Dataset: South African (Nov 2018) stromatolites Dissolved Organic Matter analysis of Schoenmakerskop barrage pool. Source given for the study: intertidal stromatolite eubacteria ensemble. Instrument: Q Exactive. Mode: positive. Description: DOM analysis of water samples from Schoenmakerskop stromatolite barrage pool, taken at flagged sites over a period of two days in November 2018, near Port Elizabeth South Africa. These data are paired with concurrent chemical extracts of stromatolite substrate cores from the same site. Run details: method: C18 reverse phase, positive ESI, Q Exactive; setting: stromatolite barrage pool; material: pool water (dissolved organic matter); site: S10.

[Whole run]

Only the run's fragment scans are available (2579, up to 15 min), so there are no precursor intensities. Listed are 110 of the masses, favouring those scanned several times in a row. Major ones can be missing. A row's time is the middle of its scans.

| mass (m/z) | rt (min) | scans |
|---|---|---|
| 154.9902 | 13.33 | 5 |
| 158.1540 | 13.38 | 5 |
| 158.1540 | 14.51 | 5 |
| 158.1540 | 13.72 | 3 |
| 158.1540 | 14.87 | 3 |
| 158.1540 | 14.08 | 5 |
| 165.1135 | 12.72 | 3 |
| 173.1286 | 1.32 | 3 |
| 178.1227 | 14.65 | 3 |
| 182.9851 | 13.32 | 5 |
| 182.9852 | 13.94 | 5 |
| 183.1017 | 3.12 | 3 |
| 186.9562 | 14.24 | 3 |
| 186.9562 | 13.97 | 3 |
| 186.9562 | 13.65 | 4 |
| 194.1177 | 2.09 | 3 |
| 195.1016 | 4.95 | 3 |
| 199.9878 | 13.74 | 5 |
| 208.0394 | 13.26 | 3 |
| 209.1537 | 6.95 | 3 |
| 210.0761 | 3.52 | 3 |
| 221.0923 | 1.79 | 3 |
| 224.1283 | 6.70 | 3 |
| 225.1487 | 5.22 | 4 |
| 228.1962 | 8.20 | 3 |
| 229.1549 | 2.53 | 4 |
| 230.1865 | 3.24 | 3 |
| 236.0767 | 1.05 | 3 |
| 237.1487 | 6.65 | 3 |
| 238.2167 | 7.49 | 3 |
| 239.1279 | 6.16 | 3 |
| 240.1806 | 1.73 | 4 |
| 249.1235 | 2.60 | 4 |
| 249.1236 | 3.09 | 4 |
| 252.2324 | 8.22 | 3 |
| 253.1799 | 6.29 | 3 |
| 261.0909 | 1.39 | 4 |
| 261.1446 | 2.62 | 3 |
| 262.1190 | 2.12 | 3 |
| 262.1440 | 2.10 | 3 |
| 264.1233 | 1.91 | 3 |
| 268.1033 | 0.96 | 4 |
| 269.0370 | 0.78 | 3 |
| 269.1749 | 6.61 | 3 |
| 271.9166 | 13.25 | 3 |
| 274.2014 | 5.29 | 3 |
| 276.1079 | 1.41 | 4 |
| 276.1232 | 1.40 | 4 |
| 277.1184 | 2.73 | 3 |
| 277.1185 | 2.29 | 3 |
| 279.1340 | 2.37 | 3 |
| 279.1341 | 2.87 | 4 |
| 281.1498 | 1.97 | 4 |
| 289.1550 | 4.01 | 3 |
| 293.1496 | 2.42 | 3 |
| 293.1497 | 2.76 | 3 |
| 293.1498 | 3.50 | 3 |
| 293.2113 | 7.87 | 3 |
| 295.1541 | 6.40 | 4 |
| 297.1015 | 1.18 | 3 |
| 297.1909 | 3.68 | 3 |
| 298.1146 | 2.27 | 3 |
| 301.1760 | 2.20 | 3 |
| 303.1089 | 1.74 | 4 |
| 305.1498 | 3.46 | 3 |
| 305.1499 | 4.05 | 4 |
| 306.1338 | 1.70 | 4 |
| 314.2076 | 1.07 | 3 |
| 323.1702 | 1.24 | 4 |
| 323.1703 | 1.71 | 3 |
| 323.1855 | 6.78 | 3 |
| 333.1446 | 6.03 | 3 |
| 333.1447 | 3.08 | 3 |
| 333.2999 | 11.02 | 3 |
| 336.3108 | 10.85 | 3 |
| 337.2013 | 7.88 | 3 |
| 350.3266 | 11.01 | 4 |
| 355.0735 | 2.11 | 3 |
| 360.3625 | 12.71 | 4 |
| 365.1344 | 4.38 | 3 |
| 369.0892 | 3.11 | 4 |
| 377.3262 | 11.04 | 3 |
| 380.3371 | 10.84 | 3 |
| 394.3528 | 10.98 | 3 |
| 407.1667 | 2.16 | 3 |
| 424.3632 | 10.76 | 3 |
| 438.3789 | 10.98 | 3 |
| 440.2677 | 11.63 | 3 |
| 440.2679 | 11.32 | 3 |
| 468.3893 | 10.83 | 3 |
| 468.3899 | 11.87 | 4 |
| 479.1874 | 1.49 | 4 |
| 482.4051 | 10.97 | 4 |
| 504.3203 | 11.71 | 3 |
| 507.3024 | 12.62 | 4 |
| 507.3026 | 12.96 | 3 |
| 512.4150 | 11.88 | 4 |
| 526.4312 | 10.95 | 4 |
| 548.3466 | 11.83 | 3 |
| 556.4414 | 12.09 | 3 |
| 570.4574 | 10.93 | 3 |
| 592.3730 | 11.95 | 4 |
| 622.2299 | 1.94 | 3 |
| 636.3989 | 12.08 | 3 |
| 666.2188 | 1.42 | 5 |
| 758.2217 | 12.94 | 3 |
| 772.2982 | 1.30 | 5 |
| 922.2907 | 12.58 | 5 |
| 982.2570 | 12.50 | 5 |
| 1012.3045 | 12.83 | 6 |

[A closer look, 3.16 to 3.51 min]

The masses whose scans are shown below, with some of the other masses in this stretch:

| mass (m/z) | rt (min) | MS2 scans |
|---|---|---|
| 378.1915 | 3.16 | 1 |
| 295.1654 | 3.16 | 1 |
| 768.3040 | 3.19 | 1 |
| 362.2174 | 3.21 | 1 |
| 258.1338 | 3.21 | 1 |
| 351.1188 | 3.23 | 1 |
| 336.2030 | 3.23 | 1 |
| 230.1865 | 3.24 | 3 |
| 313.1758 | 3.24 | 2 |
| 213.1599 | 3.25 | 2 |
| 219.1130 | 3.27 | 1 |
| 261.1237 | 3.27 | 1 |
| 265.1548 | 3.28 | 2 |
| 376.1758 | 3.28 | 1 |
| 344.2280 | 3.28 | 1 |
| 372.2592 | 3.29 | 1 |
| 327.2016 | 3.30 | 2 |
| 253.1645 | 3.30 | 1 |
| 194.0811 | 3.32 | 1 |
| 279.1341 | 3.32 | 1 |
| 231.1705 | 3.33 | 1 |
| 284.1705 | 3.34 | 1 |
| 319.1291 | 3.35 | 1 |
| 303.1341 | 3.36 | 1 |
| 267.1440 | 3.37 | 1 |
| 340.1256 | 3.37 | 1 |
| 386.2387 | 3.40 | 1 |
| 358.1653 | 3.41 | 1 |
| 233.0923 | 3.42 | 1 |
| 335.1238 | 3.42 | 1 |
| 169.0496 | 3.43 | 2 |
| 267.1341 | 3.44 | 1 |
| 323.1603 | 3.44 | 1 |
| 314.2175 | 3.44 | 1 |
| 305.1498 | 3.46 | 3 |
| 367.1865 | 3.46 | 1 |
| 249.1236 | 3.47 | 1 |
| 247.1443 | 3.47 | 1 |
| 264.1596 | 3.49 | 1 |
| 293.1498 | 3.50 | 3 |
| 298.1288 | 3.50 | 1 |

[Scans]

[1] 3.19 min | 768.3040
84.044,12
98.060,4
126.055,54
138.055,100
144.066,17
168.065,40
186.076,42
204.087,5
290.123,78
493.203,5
Tentative composition C31H50N3O19+.
Annotated peaks:
  84.044 C4H6NO+
  98.060 C5H8NO+
  126.055 C6H8NO2+
  138.055 C7H8NO2+
  144.066 C6H10NO3+
  168.065 C8H10NO3+
  186.076 C8H12NO4+
  204.087 C8H14NO5+
  290.123 C12H20NO7+
  493.203 C20H33N2O12+

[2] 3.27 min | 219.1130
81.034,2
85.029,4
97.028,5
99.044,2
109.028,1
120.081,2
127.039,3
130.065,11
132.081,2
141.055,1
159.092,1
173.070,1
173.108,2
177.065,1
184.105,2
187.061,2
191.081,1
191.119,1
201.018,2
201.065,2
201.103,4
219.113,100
Tentatively 2-(1H-indol-3-ylmethylamino)propanoic acid, CC(NCc1c[nH]c2ccccc12)C(=O)O or a related isomer (C12H14N2O2, [M+H]+).
Annotated peaks:
  81.034 C5H5O+
  85.029 C4H5O2+
  97.028 C5H5O2+
  99.044 C5H7O2+
  109.028 C6H5O2+
  120.081 C8H10N+ (loss of C4H5NO2)
  130.065 C9H8N+ (loss of C3H7NO2)
  132.081 C9H10N+ (loss of C3H5NO2)
  159.092 C10H11N2+ (loss of C2H4O2)
  173.108 C11H13N2+ (loss of CH2O2)
  177.065 C9H9N2O2+ (loss of C3H6)
  191.081 C10H11N2O2+ (loss of C2H4)
  201.103 C12H13N2O+ (loss of H2O)
  219.113 precursor
Candidates for C12H14N2O2 [M+H]+, with the chance of each:
  0.15 2-(1H-indol-3-ylmethylamino)propanoic acid, CC(NCc1c[nH]c2ccccc12)C(=O)O
  0.85 none of these

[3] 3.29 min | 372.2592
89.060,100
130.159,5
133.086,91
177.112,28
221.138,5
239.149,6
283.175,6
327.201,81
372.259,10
Ion C16H38NO8+, likely [M+NH4]+ of C16H34O8; structure open. Likely class: Organooxygen compounds.
Annotated peaks:
  89.060 C4H9O2+
  133.086 C6H13O3+
  177.112 C8H17O4+
  239.149 C10H23O6+
  283.175 C12H27O7+ (loss of C4H11NO)
  327.201 C14H31O8+ (loss of C2H7N)
  372.259 precursor
Candidates for C16H34O8 [M+NH4]+, with the chance of each:
  0.20 CCOCCOCCOCCOCCOCCOCCOCCO
  0.80 none of these

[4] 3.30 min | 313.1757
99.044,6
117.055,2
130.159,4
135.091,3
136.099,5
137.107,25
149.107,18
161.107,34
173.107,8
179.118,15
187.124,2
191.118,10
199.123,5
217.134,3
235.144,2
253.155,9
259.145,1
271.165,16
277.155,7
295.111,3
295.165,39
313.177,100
Ion C15H25N2O5+, likely [M+H]+ of C15H24N2O5; structure open. Likely class: Benzene and substituted derivatives.
Annotated peaks:
  99.044 C5H7O2+
  117.055 C5H9O3+
  130.159 C8H20N+
  135.091 C8H11N2+
  136.099 C8H12N2+•
  137.107 C8H13N2+
  149.107 C9H13N2+
  161.107 C10H13N2+
  179.118 C10H15N2O+
  191.118 C11H15N2O+
  199.123 C13H15N2+
  217.134 C13H17N2O+
  235.144 C13H19N2O2+ (loss of C2H6O3)
  253.155 C13H21N2O3+ (loss of C2H4O2)
  271.165 C13H23N2O4+ (loss of C2H2O)
  277.155 C15H21N2O3+ (loss of 2 H2O)
  295.165 C15H23N2O4+ (loss of H2O)
  313.177 precursor
Candidates for C15H24N2O5 [M+H]+, with the chance of each:
  0.21 CC(=O)Nc1cc(C)c(C)cc1NCC(O)C(O)C(O)CO (in silico)
  0.79 none of these

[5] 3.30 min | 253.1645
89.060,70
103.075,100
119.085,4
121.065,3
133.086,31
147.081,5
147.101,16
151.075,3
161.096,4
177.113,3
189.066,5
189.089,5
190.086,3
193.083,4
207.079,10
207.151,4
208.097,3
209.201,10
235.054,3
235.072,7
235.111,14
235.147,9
Tentative formulas, best first: C11H25O6+, score 0.68. Top candidate: [M+H]+ of C11H24O6. Assuming C11H25O6+: assigned product ions: 147.101 C7H15O3+, 133.086 C6H13O3+, 119.085 C9H11+, 103.075 C5H11O2+, 89.060 C4H9O2+.

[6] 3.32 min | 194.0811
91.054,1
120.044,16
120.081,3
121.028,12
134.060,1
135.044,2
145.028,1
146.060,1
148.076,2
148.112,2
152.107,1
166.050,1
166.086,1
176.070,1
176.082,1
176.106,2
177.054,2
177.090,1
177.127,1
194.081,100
The ion is C10H12NO3+.
Annotated peaks:
  91.054 C7H7+
  120.044 C7H6NO+ (loss of C3H6O2)
  120.081 C8H10N+ (loss of C2H2O3)
  121.028 C7H5O2+ (loss of C3H7NO)
  134.060 C8H8NO+ (loss of C2H4O2)
  135.044 C8H7O2+ (loss of C2H5NO)
  145.028 C9H5O2+
  148.076 C9H10NO+ (loss of CH2O2)
  166.086 C9H12NO2+ (loss of CO)
  176.070 C10H10NO2+ (loss of H2O)
  177.054 C10H9O3+ (loss of NH3)
  194.081 precursor

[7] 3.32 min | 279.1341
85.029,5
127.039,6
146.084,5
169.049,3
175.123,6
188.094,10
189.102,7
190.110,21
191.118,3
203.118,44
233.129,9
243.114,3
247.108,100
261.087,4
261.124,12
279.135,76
Ion C14H19N2O4+, likely [M+H]+ of C14H18N2O4; structure open.
Annotated peaks:
  85.029 C4H5O2+
  127.039 C6H7O3+
  175.123 C11H15N2+
  189.102 C11H13N2O+ (loss of C3H6O3)
  190.110 C11H14N2O+•
  203.118 C12H15N2O+ (loss of C2H4O3)
  233.129 C13H17N2O2+ (loss of CH2O2)
  247.108 C13H15N2O3+ (loss of CH4O)
  261.124 C14H17N2O3+ (loss of H2O)
  279.135 precursor
Candidates for C14H18N2O4 [M+H]+, with the chance of each:
  0.18 COCC(=O)N(c1c(C)cccc1C)N1CCOC1=O
  0.82 none of these

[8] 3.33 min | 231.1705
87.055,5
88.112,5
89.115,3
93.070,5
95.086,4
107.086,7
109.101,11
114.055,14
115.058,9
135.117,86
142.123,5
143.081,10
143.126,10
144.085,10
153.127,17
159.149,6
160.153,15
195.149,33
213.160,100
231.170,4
Ion C11H23N2O3+, likely [M+H]+ of C11H22N2O3; structure open.
Annotated peaks:
  87.055 C3H7N2O+
  88.112 C5H14N+
  93.070 C7H9+
  107.086 C8H11+
  109.101 C8H13+
  114.055 C5H8NO2+
  135.117 C10H15+
  142.123 C8H16NO+ (loss of C3H7NO2)
  143.081 C6H11N2O2+ (loss of C5H12O)
  153.127 C10H17O+ (loss of CH6N2O2)
  159.149 C8H19N2O+ (loss of C3H4O2)
  195.149 C11H19N2O+ (loss of 2 H2O)
  213.160 C11H21N2O2+ (loss of H2O)
  231.170 precursor

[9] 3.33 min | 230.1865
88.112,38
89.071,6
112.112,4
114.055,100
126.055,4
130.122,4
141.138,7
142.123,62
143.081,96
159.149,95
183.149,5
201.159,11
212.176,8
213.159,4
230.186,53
Ion C11H24N3O2+, likely [M+H]+ of C11H23N3O2; structure open. Likely class: Carboxylic acids and derivatives.
Annotated peaks:
  88.112 C5H14N+
  89.071 C3H9N2O+
  114.055 C5H8NO2+
  126.055 C6H8NO2+
  141.138 C8H17N2+ (loss of C3H7NO2)
  142.123 C8H16NO+ (loss of C3H8N2O)
  143.081 C6H11N2O2+ (loss of C5H13N)
  159.149 C8H19N2O+ (loss of C3H5NO)
  183.149 C10H19N2O+ (loss of CH5NO)
  201.159 C10H21N2O2+ (loss of CH3N)
  212.176 C11H22N3O+ (loss of H2O)
  213.159 C11H21N2O2+ (loss of NH3)
  230.186 precursor

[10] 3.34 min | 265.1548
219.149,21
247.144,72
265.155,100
Ion C14H21N2O3+, likely [M+H]+ of C14H20N2O3; structure open.
Annotated peaks:
  219.149 C13H19N2O+ (loss of CH2O2)
  247.144 C14H19N2O2+ (loss of H2O)
  265.155 precursor

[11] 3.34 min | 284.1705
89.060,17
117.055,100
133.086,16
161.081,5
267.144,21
Tentatively COC(=O)COCCOCCOCCOCCO (C11H22O7, [M+NH4]+). Likely class: Carboxylic acids and derivatives.
Annotated peaks:
  89.060 C4H9O2+
  117.055 C5H9O3+
  133.086 C6H13O3+
  267.144 C11H23O7+ (loss of NH3)
Candidates for C11H22O7 [M+NH4]+, with the chance of each:
  0.69 COC(=O)COCCOCCOCCOCCO
  0.31 none of these

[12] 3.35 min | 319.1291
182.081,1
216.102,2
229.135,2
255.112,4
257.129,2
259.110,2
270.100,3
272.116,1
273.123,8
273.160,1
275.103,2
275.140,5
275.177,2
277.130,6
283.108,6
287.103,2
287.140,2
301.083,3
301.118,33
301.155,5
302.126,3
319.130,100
Tentative composition C16H19N2O5+.
Annotated peaks:
  182.081 C9H12NO3+
  216.102 C13H14NO2+
  255.112 C15H15N2O2+ (loss of CH2O2 + H2O)
  257.129 C15H17N2O2+ (loss of CH2O3)
  273.123 C15H17N2O3+ (loss of CH2O2)
  275.103 C14H15N2O4+ (loss of C2H4O)
  275.140 C15H19N2O3+ (loss of CO2)
  283.108 C16H15N2O3+ (loss of 2 H2O)
  287.103 C15H15N2O4+ (loss of CH4O)
  301.118 C16H17N2O4+ (loss of H2O)
  319.130 precursor

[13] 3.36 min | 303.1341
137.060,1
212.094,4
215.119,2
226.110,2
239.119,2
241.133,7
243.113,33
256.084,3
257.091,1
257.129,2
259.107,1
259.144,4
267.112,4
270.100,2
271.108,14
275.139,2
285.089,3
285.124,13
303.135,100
The ion is C16H19N2O4+.
Annotated peaks:
  137.060 C8H9O2+
  212.094 C13H12N2O+•
  215.119 C13H15N2O+ (loss of C3H4O3)
  239.119 C15H15N2O+ (loss of CH2O2 + H2O)
  241.133 C15H17N2O+ (loss of CH2O3)
  243.113 C14H15N2O2+ (loss of C2H4O2)
  257.129 C15H17N2O2+ (loss of CH2O2)
  259.144 C15H19N2O2+ (loss of CO2)
  267.112 C16H15N2O2+ (loss of 2 H2O)
  271.108 C15H15N2O3+ (loss of CH4O)
  275.139 C15H19N2O3+ (loss of CO)
  285.124 C16H17N2O3+ (loss of H2O)
  303.135 precursor

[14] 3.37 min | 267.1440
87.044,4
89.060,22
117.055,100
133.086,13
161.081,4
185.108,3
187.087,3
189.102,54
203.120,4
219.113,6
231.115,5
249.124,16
Appears at about the same time as scan 11, and the two masses fit one molecule, C11H22O7, as [M+NH4]+ there and [M+H]+ here. From this scan alone: By mass alone: 133.086 C6H13O3+, 117.055 C5H9O3+, 89.060 C4H9O2+. Commonly read as 89.060 (polyethylene glycol unit), though other structures fit.

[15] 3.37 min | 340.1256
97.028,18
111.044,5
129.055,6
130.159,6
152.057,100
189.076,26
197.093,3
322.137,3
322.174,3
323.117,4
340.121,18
Ion C13H18N5O6+, likely [M+H]+ of C13H17N5O6; structure open. Likely class: Purine nucleosides.
Annotated peaks:
  97.028 C5H5O2+
  111.044 C6H7O2+
  129.055 C6H9O3+
  152.057 C5H6N5O+
  189.076 C8H13O5+
  340.121 precursor

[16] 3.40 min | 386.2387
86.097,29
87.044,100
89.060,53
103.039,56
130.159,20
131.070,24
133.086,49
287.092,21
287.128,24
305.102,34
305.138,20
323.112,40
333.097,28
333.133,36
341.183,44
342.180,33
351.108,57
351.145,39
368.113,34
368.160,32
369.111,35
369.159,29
The ion is C16H36NO9+.

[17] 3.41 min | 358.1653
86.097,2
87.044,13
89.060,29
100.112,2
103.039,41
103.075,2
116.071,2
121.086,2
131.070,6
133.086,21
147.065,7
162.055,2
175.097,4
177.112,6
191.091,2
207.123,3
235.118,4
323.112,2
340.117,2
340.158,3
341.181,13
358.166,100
Precursor ion composition C20H24NO5+; no structure assigned.
Annotated peaks:
  86.097 C5H12N+
  87.044 C4H7O2+
  100.112 C6H14N+
  103.039 C4H7O3+
  103.075 C5H11O2+
  116.071 C5H10NO2+
  131.070 C6H11O3+
  147.065 C6H11O4+
  162.055 C9H8NO2+
  175.097 C8H15O4+
  191.091 C8H15O5+
  358.166 precursor

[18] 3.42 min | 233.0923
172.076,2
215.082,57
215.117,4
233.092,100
Ion C12H13N2O3+, likely [M+H]+ of C12H12N2O3; structure open.
Annotated peaks:
  172.076 C11H10NO+ (loss of CH3NO2)
  215.082 C12H11N2O2+ (loss of H2O)
  233.092 precursor
Candidates for C12H12N2O3 [M+H]+, with the chance of each:
  0.25 nalidixic acid, CCn1cc(C(=O)O)c(=O)c2ccc(C)nc21
  0.07 COc1ccc2nc3n(c(=O)c2c1)CCC3O
  0.68 none of these

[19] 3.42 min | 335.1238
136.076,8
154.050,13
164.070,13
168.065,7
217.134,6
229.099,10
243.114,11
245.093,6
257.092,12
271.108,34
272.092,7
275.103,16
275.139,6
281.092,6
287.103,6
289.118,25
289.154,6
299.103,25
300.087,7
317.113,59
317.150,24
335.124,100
The ion is C16H19N2O6+.
Annotated peaks:
  136.076 C8H10NO+
  154.050 C7H8NO3+
  164.070 C9H10NO2+
  168.065 C8H10NO3+
  217.134 C13H17N2O+
  257.092 C14H13N2O3+ (loss of C2H6O3)
  271.108 C15H15N2O3+ (loss of CH2O2 + H2O)
  272.092 C15H14NO4+ (loss of CH5NO2)
  275.103 C14H15N2O4+ (loss of C2H4O2)
  281.092 C16H13N2O3+ (loss of 3 H2O)
  287.103 C15H15N2O4+ (loss of CH4O2)
  289.118 C15H17N2O4+ (loss of CH2O2)
  299.103 C16H15N2O4+ (loss of 2 H2O)
  300.087 C16H14NO5+ (loss of H2O + NH3)
  317.113 C16H17N2O5+ (loss of H2O)
  335.124 precursor

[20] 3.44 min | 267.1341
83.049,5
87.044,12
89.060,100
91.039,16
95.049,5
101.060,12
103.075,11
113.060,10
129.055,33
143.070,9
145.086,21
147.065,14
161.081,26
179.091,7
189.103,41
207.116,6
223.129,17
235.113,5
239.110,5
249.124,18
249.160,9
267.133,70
Tentative composition C13H19N2O4+.
Annotated peaks:
  83.049 C5H7O+
  87.044 C4H7O2+
  89.060 C4H9O2+
  91.039 C3H7O3+
  95.049 C6H7O+
  101.060 C5H9O2+
  103.075 C5H11O2+
  113.060 C6H9O2+
  129.055 C6H9O3+
  143.070 C7H11O3+
  145.086 C7H13O3+
  147.065 C6H11O4+
  161.081 C7H13O4+
  189.103 C11H13N2O+ (loss of C2H6O3)
  249.124 C13H17N2O3+ (loss of H2O)
  267.133 precursor

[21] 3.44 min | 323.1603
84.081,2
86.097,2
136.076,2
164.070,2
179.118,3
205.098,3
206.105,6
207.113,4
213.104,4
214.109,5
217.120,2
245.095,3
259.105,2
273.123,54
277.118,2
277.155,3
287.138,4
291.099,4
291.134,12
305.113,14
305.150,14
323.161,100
Ion C16H23N2O5+, likely [M+H]+ of C16H22N2O5; structure open.
Annotated peaks:
  179.118 C10H15N2O+
  205.098 C11H13N2O2+
  206.105 C11H14N2O2+•
  207.113 C11H15N2O2+
  273.123 C15H17N2O3+
  277.155 C15H21N2O3+ (loss of CH2O2)
  287.138 C16H19N2O3+ (loss of 2 H2O)
  291.134 C15H19N2O4+ (loss of CH4O)
  305.150 C16H21N2O4+ (loss of H2O)
  323.161 precursor
Candidates for C16H22N2O5 [M+H]+, with the chance of each:
  0.18 Terezine C, COC1=NC(OC)(C(C)C)C(=O)NC1(O)C(O)c1ccccc1
  0.82 none of these

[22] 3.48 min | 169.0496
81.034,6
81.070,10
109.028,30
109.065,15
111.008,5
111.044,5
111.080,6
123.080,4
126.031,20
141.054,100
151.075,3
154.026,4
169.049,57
Ion C8H9O4+, likely [M+H]+ of C8H8O4; structure open.
Annotated peaks:
  81.034 C5H5O+ (loss of C3H4O3)
  81.070 C6H9+ (loss of C2O4)
  109.028 C6H5O2+ (loss of C2H4O2)
  111.008 C5H3O3+ (loss of C3H6O)
  111.044 C6H7O2+ (loss of C2H2O2)
  126.031 C6H6O3+•
  141.054 C7H9O3+ (loss of CO)
  169.049 precursor

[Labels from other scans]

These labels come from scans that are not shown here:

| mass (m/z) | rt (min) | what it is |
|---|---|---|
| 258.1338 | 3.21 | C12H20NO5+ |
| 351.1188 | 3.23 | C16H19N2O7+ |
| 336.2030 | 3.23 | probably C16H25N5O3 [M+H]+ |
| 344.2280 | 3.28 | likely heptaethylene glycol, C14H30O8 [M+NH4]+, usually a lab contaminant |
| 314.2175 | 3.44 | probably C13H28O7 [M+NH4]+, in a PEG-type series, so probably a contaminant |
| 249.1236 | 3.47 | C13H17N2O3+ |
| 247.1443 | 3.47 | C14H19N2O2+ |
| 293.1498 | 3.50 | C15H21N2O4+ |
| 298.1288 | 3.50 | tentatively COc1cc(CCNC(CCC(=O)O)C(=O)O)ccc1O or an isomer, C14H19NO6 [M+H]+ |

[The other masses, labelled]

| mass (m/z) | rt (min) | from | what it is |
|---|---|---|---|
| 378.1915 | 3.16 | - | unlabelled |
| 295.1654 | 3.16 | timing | probably [M+H-H2O]+ of the molecule that gives 313.1758 (C15H24N2O5) |
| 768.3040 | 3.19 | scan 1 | tentatively C31H50N3O19+ |
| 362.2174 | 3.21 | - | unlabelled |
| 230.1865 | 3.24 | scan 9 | probably C11H23N3O2 [M+H]+ |
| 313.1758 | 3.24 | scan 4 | probably C15H24N2O5 [M+H]+ |
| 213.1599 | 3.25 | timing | probably [M+H-NH3]+ of the molecule that gives 230.1865 (C11H23N3O2) |
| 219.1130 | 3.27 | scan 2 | tentatively 2-(1H-indol-3-ylmethylamino)propanoic acid or an isomer, C12H14N2O2 [M+H]+ |
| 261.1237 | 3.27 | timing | probably [M+H-H2O]+ of the molecule that gives 279.1341 (C14H18N2O4) |
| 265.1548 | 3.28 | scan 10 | probably C14H20N2O3 [M+H]+ |
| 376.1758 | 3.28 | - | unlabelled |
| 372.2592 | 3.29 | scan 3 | probably C16H34O8 [M+NH4]+, in a PEG-type series, so probably a contaminant |
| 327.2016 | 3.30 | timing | probably [M+H]+ of the molecule that gives 344.2280 (likely heptaethylene glycol), usually a lab contaminant |
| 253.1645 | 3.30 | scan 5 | unlabelled |
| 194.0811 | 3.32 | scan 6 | C10H12NO3+ |
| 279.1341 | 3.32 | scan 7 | probably C14H18N2O4 [M+H]+ |
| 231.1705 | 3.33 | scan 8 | probably C11H22N2O3 [M+H]+ |
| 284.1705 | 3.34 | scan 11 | tentatively COC(=O)COCCOCCOCCOCCO, C11H22O7 [M+NH4]+, usually a lab contaminant |
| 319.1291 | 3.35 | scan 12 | tentatively C16H19N2O5+ |
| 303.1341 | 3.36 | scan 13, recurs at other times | C16H19N2O4+ (perhaps background, or a peak's tail) |
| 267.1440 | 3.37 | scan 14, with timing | probably [M+H]+ of the molecule that gives 284.1705 (tentatively COC(=O)COCCOCCOCCOCCO), usually a lab contaminant |
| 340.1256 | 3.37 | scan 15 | probably C13H17N5O6 [M+H]+ |
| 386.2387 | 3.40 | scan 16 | probably C16H36NO9+ |
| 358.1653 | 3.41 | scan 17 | C20H24NO5+ |
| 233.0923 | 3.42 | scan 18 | probably C12H12N2O3 [M+H]+ |
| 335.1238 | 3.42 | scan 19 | C16H19N2O6+ |
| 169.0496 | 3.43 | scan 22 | probably C8H8O4 [M+H]+ |
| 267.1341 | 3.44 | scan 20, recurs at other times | tentatively C13H19N2O4+ (perhaps background, or a peak's tail) |
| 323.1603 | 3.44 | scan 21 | probably C16H22N2O5 [M+H]+ |
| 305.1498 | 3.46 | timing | probably [M+H-H2O]+ of the molecule that gives 323.1603 (C16H22N2O5) |
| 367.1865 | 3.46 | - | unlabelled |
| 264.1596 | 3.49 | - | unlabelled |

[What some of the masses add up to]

- At 3.24 min, 2 masses probably come from one molecule, C11H23N3O2: 230.1865 [M+H]+ and 213.1599 [M+H-NH3]+.
- At 3.24 min, 2 masses probably come from one molecule, C15H24N2O5: 313.1758 [M+H]+ and 295.1654 [M+H-H2O]+.
- At 3.28 min, 2 masses probably come from one molecule, likely heptaethylene glycol (C14H30O8), usually a lab contaminant: 344.2280 [M+NH4]+ and 327.2016 [M+H]+.
- At 3.32 min, 2 masses probably come from one molecule, C14H18N2O4: 279.1341 [M+H]+ and 261.1237 [M+H-H2O]+.
- At 3.34 min, 2 masses probably come from one molecule, tentatively COC(=O)COCCOCCOCCOCCO (C11H22O7), usually a lab contaminant: 284.1705 [M+NH4]+ and 267.1440 [M+H]+.
- At 3.44 min, 2 masses probably come from one molecule, C16H22N2O5: 323.1603 [M+H]+ and 305.1498 [M+H-H2O]+.